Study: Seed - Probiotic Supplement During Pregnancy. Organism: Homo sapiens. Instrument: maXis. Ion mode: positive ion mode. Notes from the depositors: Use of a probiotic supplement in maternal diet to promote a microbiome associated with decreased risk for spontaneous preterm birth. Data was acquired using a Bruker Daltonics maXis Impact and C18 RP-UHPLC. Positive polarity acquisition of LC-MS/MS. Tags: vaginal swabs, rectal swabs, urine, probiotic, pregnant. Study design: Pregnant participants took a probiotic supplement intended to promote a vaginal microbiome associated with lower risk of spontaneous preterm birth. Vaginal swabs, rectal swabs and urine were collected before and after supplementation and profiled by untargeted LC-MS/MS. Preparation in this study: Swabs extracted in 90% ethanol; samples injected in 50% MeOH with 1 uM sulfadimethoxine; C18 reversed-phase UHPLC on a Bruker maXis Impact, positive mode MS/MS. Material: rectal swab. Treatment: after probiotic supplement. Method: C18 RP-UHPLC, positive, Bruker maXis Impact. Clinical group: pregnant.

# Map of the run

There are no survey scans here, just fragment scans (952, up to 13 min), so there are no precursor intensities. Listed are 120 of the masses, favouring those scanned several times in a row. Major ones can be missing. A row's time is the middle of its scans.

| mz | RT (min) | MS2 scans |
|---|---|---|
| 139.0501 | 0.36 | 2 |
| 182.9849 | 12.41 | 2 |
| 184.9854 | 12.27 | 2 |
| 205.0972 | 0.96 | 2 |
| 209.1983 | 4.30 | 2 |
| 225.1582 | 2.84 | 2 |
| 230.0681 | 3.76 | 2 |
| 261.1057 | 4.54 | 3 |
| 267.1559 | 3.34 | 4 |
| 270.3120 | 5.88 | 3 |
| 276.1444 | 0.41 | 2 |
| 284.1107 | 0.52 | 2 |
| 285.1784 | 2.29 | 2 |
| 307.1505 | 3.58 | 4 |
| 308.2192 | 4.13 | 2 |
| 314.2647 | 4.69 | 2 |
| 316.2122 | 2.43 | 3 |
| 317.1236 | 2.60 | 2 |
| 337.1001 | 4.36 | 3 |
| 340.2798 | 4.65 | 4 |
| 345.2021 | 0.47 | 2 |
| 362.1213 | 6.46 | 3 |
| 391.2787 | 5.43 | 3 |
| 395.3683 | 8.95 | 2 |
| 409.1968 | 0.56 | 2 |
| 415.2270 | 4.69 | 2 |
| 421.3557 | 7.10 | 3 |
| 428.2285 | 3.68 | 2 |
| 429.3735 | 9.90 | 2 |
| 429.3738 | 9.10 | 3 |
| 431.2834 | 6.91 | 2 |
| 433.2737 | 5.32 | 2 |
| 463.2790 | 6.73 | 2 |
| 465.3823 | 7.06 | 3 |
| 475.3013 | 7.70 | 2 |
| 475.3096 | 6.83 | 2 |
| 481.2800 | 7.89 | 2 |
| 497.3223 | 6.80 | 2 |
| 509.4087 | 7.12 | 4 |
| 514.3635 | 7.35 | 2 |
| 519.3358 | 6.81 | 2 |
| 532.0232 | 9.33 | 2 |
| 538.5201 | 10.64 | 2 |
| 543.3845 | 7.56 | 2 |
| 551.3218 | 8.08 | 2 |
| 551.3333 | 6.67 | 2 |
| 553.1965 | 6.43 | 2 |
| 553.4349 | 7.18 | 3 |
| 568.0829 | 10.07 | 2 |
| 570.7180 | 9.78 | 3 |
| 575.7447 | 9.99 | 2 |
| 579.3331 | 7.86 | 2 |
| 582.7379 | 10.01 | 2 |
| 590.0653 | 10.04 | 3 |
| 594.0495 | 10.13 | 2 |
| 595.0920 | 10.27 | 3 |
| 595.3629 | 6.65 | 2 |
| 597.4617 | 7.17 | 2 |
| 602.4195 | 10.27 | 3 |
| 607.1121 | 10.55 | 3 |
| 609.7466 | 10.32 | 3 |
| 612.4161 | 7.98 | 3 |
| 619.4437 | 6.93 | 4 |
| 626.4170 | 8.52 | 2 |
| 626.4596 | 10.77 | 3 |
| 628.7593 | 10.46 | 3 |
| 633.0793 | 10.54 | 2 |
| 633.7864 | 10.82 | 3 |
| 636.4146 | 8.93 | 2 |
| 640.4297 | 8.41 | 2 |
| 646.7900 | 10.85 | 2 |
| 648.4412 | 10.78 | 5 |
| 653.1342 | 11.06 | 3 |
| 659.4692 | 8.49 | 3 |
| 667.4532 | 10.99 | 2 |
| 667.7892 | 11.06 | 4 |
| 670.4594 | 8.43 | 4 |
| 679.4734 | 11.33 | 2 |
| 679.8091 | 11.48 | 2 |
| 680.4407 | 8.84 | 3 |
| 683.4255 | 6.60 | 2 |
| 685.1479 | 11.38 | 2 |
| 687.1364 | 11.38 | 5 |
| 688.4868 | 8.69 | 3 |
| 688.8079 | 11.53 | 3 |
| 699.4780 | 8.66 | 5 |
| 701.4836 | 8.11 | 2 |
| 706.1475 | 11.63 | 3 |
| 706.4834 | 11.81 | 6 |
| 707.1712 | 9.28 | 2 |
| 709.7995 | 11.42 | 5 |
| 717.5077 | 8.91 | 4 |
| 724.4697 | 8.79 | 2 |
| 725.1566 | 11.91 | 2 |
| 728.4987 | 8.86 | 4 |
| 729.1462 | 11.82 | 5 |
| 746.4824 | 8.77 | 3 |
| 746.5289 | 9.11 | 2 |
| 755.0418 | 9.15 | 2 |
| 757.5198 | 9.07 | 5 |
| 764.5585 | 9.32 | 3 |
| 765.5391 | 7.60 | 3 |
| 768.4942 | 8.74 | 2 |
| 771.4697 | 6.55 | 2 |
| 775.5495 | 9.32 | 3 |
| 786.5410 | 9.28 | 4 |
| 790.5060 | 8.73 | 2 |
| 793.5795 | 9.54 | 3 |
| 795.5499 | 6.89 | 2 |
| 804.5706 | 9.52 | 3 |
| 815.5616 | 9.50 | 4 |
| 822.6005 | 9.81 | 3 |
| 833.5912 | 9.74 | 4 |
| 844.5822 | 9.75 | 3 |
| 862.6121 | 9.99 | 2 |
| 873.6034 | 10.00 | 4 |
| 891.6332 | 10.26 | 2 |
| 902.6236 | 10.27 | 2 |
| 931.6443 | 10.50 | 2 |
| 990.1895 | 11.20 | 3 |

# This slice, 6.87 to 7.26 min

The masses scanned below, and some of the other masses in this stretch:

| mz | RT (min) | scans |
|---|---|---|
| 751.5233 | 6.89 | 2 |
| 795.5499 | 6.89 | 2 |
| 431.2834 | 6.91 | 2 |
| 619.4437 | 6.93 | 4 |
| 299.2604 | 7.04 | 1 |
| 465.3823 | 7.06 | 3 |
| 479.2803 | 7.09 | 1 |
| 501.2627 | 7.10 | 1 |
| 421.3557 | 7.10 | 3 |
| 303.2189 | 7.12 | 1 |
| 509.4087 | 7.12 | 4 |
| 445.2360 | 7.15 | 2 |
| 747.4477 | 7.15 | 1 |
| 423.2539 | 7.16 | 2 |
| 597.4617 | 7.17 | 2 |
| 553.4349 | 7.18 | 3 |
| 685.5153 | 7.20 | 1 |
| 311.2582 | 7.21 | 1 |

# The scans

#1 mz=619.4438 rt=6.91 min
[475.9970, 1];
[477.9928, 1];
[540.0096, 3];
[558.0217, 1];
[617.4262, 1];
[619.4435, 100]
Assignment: Tentative composition C31H64NaO10+. Another ion of the same compound would help confirm this.

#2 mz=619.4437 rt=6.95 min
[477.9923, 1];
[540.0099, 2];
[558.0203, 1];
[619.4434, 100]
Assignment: Composition C31H64NaO10+; not identified further. Another ion of the same compound would help confirm this.

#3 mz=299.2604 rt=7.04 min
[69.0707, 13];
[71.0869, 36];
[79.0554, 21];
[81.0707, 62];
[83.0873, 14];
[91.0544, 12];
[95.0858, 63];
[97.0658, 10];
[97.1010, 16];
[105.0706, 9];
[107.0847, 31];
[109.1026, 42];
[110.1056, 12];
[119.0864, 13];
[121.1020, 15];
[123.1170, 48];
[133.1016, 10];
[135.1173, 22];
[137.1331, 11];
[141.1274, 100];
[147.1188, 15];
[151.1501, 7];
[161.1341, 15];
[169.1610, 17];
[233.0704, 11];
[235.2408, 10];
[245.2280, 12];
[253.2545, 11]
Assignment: Tentatively 10-Oxooctadecanoic acid, CCCCCCCCC(=O)CCCCCCCCC(=O)O (C18H34O3, [M+H]+). (p = 0.64). Class: Fatty Acyls.
Candidates for C18H34O3 [M+H]+, with the chance of each:
  10-Oxooctadecanoic acid, CCCCCCCCC(=O)CCCCCCCCC(=O)O, p=64%
  something else, p=36%
Peaks:
  69.0707 C5H9+
  71.0869 C5H11+
  79.0554 C6H7+
  81.0707 C6H9+
  83.0873 C6H11+
  91.0544 C7H7+
  95.0858 C7H11+
  97.0658 C6H9O+
  97.1010 C7H13+
  105.0706 C8H9+
  107.0847 C8H11+
  109.1026 C8H13+
  119.0864 C9H11+
  121.1020 C9H13+
  123.1170 C9H15+
  133.1016 C10H13+
  135.1173 C10H15+
  137.1331 C10H17+
  141.1274 C9H17O+
  147.1188 C11H15+
  151.1501 C11H19+
  161.1341 C12H17+
  235.2408 C17H31+ (loss of CH2O2 + H2O)
  245.2280 C18H29+ (loss of 3 H2O)
  253.2545 C17H33O+ (loss of CH2O2)

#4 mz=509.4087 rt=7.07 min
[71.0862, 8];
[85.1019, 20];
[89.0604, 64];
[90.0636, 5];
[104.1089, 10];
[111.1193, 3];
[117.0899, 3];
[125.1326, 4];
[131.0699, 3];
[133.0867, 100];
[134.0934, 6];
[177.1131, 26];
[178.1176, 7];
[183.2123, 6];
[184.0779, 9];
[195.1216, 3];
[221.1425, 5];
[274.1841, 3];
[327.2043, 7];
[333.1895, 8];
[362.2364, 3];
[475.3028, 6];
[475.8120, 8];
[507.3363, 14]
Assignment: Likely formula C27H56O8 ([M+H]+, ion C27H57O8+). A better scan would help confirm this. (p = 0.88).
Candidates for C27H56O8 [M+H]+, with the chance of each:
  CCCCCCCCCCCCCOCCOCCOCCOCCOCCOCCOCCO, p=14%
  CCCCCCCCCCCC(C)OCCOCCOCCOCCOCCOCCOCCO (in silico), p=6%
  CC(C)CCCCCCCCCCOCCOCCOCCOCCOCCOCCOCCO, p=3%
  something else, p=77%
Peaks:
  71.0862 C5H11+
  85.1019 C6H13+
  183.2123 C13H27+
  327.2043 C14H31O8+

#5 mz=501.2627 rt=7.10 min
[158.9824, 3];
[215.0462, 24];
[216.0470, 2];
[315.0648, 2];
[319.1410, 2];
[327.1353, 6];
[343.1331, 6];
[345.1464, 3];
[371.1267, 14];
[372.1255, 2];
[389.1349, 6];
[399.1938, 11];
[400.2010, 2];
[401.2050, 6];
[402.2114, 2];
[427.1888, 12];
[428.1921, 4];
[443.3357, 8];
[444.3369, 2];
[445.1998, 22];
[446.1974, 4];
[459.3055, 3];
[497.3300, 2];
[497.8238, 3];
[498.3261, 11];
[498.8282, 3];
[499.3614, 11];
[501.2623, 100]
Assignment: Precursor loses C4H8 to 445.1998. Tentative formulas, best first: C25H42O8P+, score 0.14. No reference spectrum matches.

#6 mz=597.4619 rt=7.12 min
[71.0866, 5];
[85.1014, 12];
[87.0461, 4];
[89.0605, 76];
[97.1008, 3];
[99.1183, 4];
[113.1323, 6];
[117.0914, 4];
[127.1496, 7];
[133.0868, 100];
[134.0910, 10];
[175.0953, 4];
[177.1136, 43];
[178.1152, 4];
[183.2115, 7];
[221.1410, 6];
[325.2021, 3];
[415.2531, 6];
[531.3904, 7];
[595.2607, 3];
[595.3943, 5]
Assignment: Likely formula C31H64O10 ([M+H]+, ion C31H65O10+). A better scan would help confirm this. (p = 0.72).
Candidates for C31H64O10 [M+H]+, with the chance of each:
  CCCCCCCCCCCCCOCCOCCOCCOCCOCCOCCOCCOCCOCCO, p=21%
  CC(C)CCCCCCCCCCOCCOCCOCCOCCOCCOCCOCCOCCOCCO, p=3%
  something else, p=76%
Peaks:
  71.0866 C5H11+
  85.1014 C6H13+
  89.0605 C4H9O2+
  99.1183 C7H15+
  113.1323 C8H17+
  117.0914 C6H13O2+
  127.1496 C9H19+
  133.0868 C6H13O3+
  175.0953 C8H15O4+
  177.1136 C8H17O4+
  183.2115 C13H27+
  221.1410 C10H21O5+
  415.2531 C18H39O10+
  531.3904 C29H55O8+

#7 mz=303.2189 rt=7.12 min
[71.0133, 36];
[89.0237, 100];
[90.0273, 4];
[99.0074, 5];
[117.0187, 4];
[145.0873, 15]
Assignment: Tentative composition C16H31O5+. A better scan would help confirm this. (p = 0.69).
Candidates for C16H30O5 [M+H]+, with the chance of each:
  dibutyl 2-butoxybutanedioate, CCCCOC(=O)CC(OCCCC)C(=O)OCCCC, p=37%
  bis(2-methylpropyl) 2-(2-methylpropoxy)butanedioate, CC(C)COC(=O)CC(OCC(C)C)C(=O)OCC(C)C, p=6%
  something else, p=57%
Peaks:
  71.0133 C3H3O2+
  89.0237 C3H5O3+
  99.0074 C4H3O3+
  117.0187 C4H5O4+
  145.0873 C7H13O3+

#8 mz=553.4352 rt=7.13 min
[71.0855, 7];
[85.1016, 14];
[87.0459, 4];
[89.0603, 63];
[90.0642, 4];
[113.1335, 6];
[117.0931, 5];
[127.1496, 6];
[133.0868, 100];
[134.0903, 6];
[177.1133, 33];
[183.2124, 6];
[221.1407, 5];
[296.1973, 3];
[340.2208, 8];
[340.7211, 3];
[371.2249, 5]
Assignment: Likely formula C29H60O9 ([M+H]+, ion C29H61O9+). (p = 0.88). Class: Organooxygen compounds. A better scan would help confirm this.
Candidates for C29H60O9 [M+H]+, with the chance of each:
  CCCCCCCCCCCCCOCCOCCOCCOCCOCCOCCOCCOCCO, p=29%
  CC(C)CCCCCCCCCCOCCOCCOCCOCCOCCOCCOCCOCCO, p=4%
  something else, p=67%
Peaks:
  71.0855 C5H11+
  85.1016 C6H13+
  87.0459 C4H7O2+
  89.0603 C4H9O2+
  113.1335 C8H17+
  127.1496 C9H19+
  133.0868 C6H13O3+
  177.1133 C8H17O4+
  183.2124 C13H27+
  221.1407 C10H21O5+
  371.2249 C16H35O9+

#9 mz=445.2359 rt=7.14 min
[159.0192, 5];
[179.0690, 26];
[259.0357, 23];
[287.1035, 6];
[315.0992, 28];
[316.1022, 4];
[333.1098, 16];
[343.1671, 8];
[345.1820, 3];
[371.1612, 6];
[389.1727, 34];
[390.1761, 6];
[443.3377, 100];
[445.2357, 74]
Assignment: Tentative composition C20H39NaO7P+. A better scan would help confirm this. (p = 0.85).
Peaks:
  259.0357 C8H13NaO6P+
  287.1035 C11H21NaO5P+
  315.0992 C12H21NaO6P+
  333.1098 C12H23NaO7P+
  371.1612 C16H29NaO6P+ (loss of C4H10O)
  389.1727 C16H31NaO7P+ (loss of C4H8)
  445.2357 C20H39NaO7P+ precursor

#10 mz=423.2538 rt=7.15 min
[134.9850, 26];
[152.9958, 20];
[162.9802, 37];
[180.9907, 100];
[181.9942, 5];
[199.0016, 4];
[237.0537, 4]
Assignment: Tentatively dibutyl 2-dibutoxyphosphorylbutanedioate, CCCCOC(=O)CC(C(=O)OCCCC)P(=O)(OCCCC)OCCCC (C20H39O7P, [M+H]+). (p = 0.64). Class: Organic phosphonic acids and derivatives.
Candidates for C20H39O7P [M+H]+, with the chance of each:
  dibutyl 2-dibutoxyphosphorylbutanedioate, CCCCOC(=O)CC(C(=O)OCCCC)P(=O)(OCCCC)OCCCC, p=64%
  something else, p=36%
Peaks:
  134.9850 C3H4O4P+
  152.9958 C3H6O5P+
  162.9802 C4H4O5P+
  180.9907 C4H6O6P+
  237.0537 C8H14O6P+

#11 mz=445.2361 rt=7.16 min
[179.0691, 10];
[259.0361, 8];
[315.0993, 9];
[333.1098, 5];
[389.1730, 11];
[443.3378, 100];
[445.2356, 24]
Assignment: Appears at about the same time as scan 10, and together they fit one molecule, C20H39O7P, as [M+H]+ there and [M+Na]+ here. So this ion is probably C20H39NaO7P+.

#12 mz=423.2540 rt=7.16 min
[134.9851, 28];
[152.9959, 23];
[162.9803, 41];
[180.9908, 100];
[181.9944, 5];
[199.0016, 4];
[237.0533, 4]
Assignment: Tentatively dibutyl 2-dibutoxyphosphorylbutanedioate, CCCCOC(=O)CC(C(=O)OCCCC)P(=O)(OCCCC)OCCCC (C20H39O7P, [M+H]+). (p = 0.64). Class: Organic phosphonic acids and derivatives.
Candidates for C20H39O7P [M+H]+, with the chance of each:
  dibutyl 2-dibutoxyphosphorylbutanedioate, CCCCOC(=O)CC(C(=O)OCCCC)P(=O)(OCCCC)OCCCC, p=64%
  something else, p=36%
Peaks:
  134.9851 C3H4O4P+
  152.9959 C3H6O5P+
  162.9803 C4H4O5P+
  180.9908 C4H6O6P+

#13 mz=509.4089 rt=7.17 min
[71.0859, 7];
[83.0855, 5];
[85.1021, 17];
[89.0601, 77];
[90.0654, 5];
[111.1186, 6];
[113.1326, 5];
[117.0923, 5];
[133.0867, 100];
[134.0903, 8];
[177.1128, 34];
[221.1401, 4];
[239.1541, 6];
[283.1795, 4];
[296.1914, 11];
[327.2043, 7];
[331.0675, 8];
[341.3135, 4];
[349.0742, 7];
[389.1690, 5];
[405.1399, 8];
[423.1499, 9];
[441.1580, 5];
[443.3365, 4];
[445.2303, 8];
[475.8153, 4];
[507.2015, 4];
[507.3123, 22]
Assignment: Likely formula C27H56O8 ([M+H]+, ion C27H57O8+). (p = 0.88).
Candidates for C27H56O8 [M+H]+, with the chance of each:
  CCCCCCCCCCCCCOCCOCCOCCOCCOCCOCCOCCO, p=14%
  CC(C)CCCCCCCCCCOCCOCCOCCOCCOCCOCCOCCO, p=8%
  something else, p=78%
Peaks:
  71.0859 C5H11+
  83.0855 C6H11+
  85.1021 C6H13+
  111.1186 C8H15+
  113.1326 C8H17+
  117.0923 C6H13O2+
  327.2043 C14H31O8+
  443.3365 C25H47O6+

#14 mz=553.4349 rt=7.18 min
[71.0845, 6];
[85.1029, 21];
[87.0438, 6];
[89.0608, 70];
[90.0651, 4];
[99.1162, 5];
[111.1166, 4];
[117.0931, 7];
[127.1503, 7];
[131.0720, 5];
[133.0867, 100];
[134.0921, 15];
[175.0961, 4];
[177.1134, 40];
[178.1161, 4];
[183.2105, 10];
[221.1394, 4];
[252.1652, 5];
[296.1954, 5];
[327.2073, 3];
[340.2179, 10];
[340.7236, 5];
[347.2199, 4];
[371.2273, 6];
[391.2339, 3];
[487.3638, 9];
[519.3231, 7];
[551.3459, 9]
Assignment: Likely formula C29H60O9 ([M+H]+, ion C29H61O9+). (p = 0.91). Class: Organooxygen compounds. A better scan would help confirm this.
Candidates for C29H60O9 [M+H]+, with the chance of each:
  CCCCCCCCCCCCCOCCOCCOCCOCCOCCOCCOCCOCCO, p=32%
  CC(C)CCCCCCCCCCOCCOCCOCCOCCOCCOCCOCCOCCO, p=4%
  something else, p=64%
Peaks:
  71.0845 C5H11+
  85.1029 C6H13+
  87.0438 C4H7O2+
  89.0608 C4H9O2+
  99.1162 C7H15+
  111.1166 C8H15+
  131.0720 C6H11O3+
  133.0867 C6H13O3+
  175.0961 C8H15O4+
  177.1134 C8H17O4+
  183.2105 C13H27+
  371.2273 C16H35O9+
  487.3638 C27H51O7+

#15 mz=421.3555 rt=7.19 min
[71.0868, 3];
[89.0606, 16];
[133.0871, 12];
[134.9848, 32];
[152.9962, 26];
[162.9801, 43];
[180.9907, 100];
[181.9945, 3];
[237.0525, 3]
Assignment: Tentative composition C23H49O6+. Some main peaks are unassigned, so the spectrum may be mixed.

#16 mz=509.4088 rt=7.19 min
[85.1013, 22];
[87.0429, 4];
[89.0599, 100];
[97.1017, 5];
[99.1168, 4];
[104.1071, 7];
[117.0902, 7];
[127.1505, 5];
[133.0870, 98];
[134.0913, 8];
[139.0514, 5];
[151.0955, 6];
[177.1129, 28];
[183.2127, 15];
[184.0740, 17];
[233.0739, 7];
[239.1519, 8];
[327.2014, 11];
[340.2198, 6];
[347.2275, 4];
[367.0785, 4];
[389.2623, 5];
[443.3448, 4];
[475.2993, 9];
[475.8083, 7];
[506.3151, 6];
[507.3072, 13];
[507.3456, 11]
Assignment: Likely formula C27H56O8 ([M+H]+, ion C27H57O8+). (p = 0.90). Class: Organooxygen compounds. A better scan would help confirm this.
Candidates for C27H56O8 [M+H]+, with the chance of each:
  CCCCCCCCCCCCCOCCOCCOCCOCCOCCOCCOCCO, p=14%
  CCCCCCCCCCCC(C)OCCOCCOCCOCCOCCOCCOCCO (in silico), p=6%
  CC(C)CCCCCCCCCCOCCOCCOCCOCCOCCOCCOCCO, p=3%
  something else, p=77%
Peaks:
  85.1013 C6H13+
  87.0429 C4H7O2+
  97.1017 C7H13+
  99.1168 C7H15+
  117.0902 C6H13O2+
  151.0955 C6H15O4+
  183.2127 C13H27+
  239.1519 C10H23O6+
  327.2014 C14H31O8+

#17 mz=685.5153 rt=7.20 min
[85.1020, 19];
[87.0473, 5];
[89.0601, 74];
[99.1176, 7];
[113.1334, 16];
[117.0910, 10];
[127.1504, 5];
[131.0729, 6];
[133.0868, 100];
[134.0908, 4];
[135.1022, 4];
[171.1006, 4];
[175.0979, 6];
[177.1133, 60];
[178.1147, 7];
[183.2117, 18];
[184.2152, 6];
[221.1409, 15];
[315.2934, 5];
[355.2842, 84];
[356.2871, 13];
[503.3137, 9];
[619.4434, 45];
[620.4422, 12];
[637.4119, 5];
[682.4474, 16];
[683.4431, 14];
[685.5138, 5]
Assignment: Likely formula C35H72O12 ([M+H]+, ion C35H73O12+). A better scan would help confirm this. (p = 0.70).
Candidates for C35H72O12 [M+H]+, with the chance of each:
  CCCCCCCCCCCCCOCCOCCOCCOCCOCCOCCOCCOCCOCCOCCOCCO, p=27%
  CC(C)CCCCCCCCCCOCCOCCOCCOCCOCCOCCOCCOCCOCCOCCOCCO, p=3%
  something else, p=70%
Peaks:
  85.1020 C6H13+
  89.0601 C4H9O2+
  99.1176 C7H15+
  113.1334 C8H17+
  117.0910 C6H13O2+
  133.0868 C6H13O3+
  135.1022 C6H15O3+
  171.1006 C9H15O3+
  175.0979 C8H15O4+
  177.1133 C8H17O4+
  183.2117 C13H27+
  221.1409 C10H21O5+
  355.2842 C21H39O4+
  619.4434 C33H63O10+
  685.5138 C35H73O12+ precursor

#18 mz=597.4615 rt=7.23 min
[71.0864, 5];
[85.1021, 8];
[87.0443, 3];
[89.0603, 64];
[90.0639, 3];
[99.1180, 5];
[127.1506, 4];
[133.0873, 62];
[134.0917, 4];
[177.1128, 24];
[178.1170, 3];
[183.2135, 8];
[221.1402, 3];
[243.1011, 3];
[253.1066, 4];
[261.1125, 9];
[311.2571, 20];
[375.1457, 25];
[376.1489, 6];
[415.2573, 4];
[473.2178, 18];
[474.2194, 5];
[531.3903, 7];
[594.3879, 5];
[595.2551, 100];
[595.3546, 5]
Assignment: Likely formula C31H64O10 ([M+H]+, ion C31H65O10+). (p = 0.76). Class: Organooxygen compounds. A better scan would help confirm this.
Candidates for C31H64O10 [M+H]+, with the chance of each:
  CCCCCCCCCCCCCOCCOCCOCCOCCOCCOCCOCCOCCOCCO, p=25%
  CCCCCCCCCCC(C)COCCOCCOCCOCCOCCOCCOCCOCCOCCO, p=3%
  CC(C)CCCCCCCCCCOCCOCCOCCOCCOCCOCCOCCOCCOCCO, p=3%
  something else, p=69%
Peaks:
  71.0864 C5H11+
  85.1021 C6H13+
  89.0603 C4H9O2+
  99.1180 C7H15+
  133.0873 C6H13O3+
  177.1128 C8H17O4+
  253.1066 C13H17O5+
  311.2571 C19H35O3+
  415.2573 C18H39O10+
  531.3903 C29H55O8+

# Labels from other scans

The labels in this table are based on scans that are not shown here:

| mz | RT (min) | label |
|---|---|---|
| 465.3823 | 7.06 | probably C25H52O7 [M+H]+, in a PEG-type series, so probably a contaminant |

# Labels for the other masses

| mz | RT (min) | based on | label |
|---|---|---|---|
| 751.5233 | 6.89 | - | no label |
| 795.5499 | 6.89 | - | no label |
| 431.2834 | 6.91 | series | probably an ethoxylated polymer, in a series 44.026 Da apart in neutral mass |
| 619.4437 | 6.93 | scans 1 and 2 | tentatively C31H64NaO10+ |
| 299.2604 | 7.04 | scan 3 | tentatively 10-Oxooctadecanoic acid, C18H34O3 [M+H]+ |
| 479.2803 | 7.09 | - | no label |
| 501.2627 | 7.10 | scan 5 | no label |
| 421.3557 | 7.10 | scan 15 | tentatively C23H49O6+ (the spectrum may be mixed), in a PEG-type series, so probably a contaminant |
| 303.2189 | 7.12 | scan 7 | tentatively C16H31O5+ |
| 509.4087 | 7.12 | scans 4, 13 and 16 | probably C27H56O8 [M+H]+, in a PEG-type series, so probably a contaminant |
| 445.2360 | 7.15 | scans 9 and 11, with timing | probably [M+Na]+ of the molecule that gives 423.2539 (tentatively dibutyl 2-dibutoxyphosphorylbutanedioate), usually a lab contaminant |
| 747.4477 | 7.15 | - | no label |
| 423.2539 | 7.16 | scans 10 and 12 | tentatively dibutyl 2-dibutoxyphosphorylbutanedioate, C20H39O7P [M+H]+, usually a lab contaminant |
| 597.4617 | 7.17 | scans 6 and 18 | probably C31H64O10 [M+H]+, in a PEG-type series, so probably a contaminant |
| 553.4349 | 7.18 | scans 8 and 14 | probably C29H60O9 [M+H]+, in a PEG-type series, so probably a contaminant |
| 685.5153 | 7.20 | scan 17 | probably C35H72O12 [M+H]+ |
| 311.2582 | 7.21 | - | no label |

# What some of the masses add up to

- At 7.16 min, 2 masses probably come from one molecule, tentatively dibutyl 2-dibutoxyphosphorylbutanedioate (C20H39O7P), usually a lab contaminant: 423.2539 [M+H]+ and 445.2360 [M+Na]+.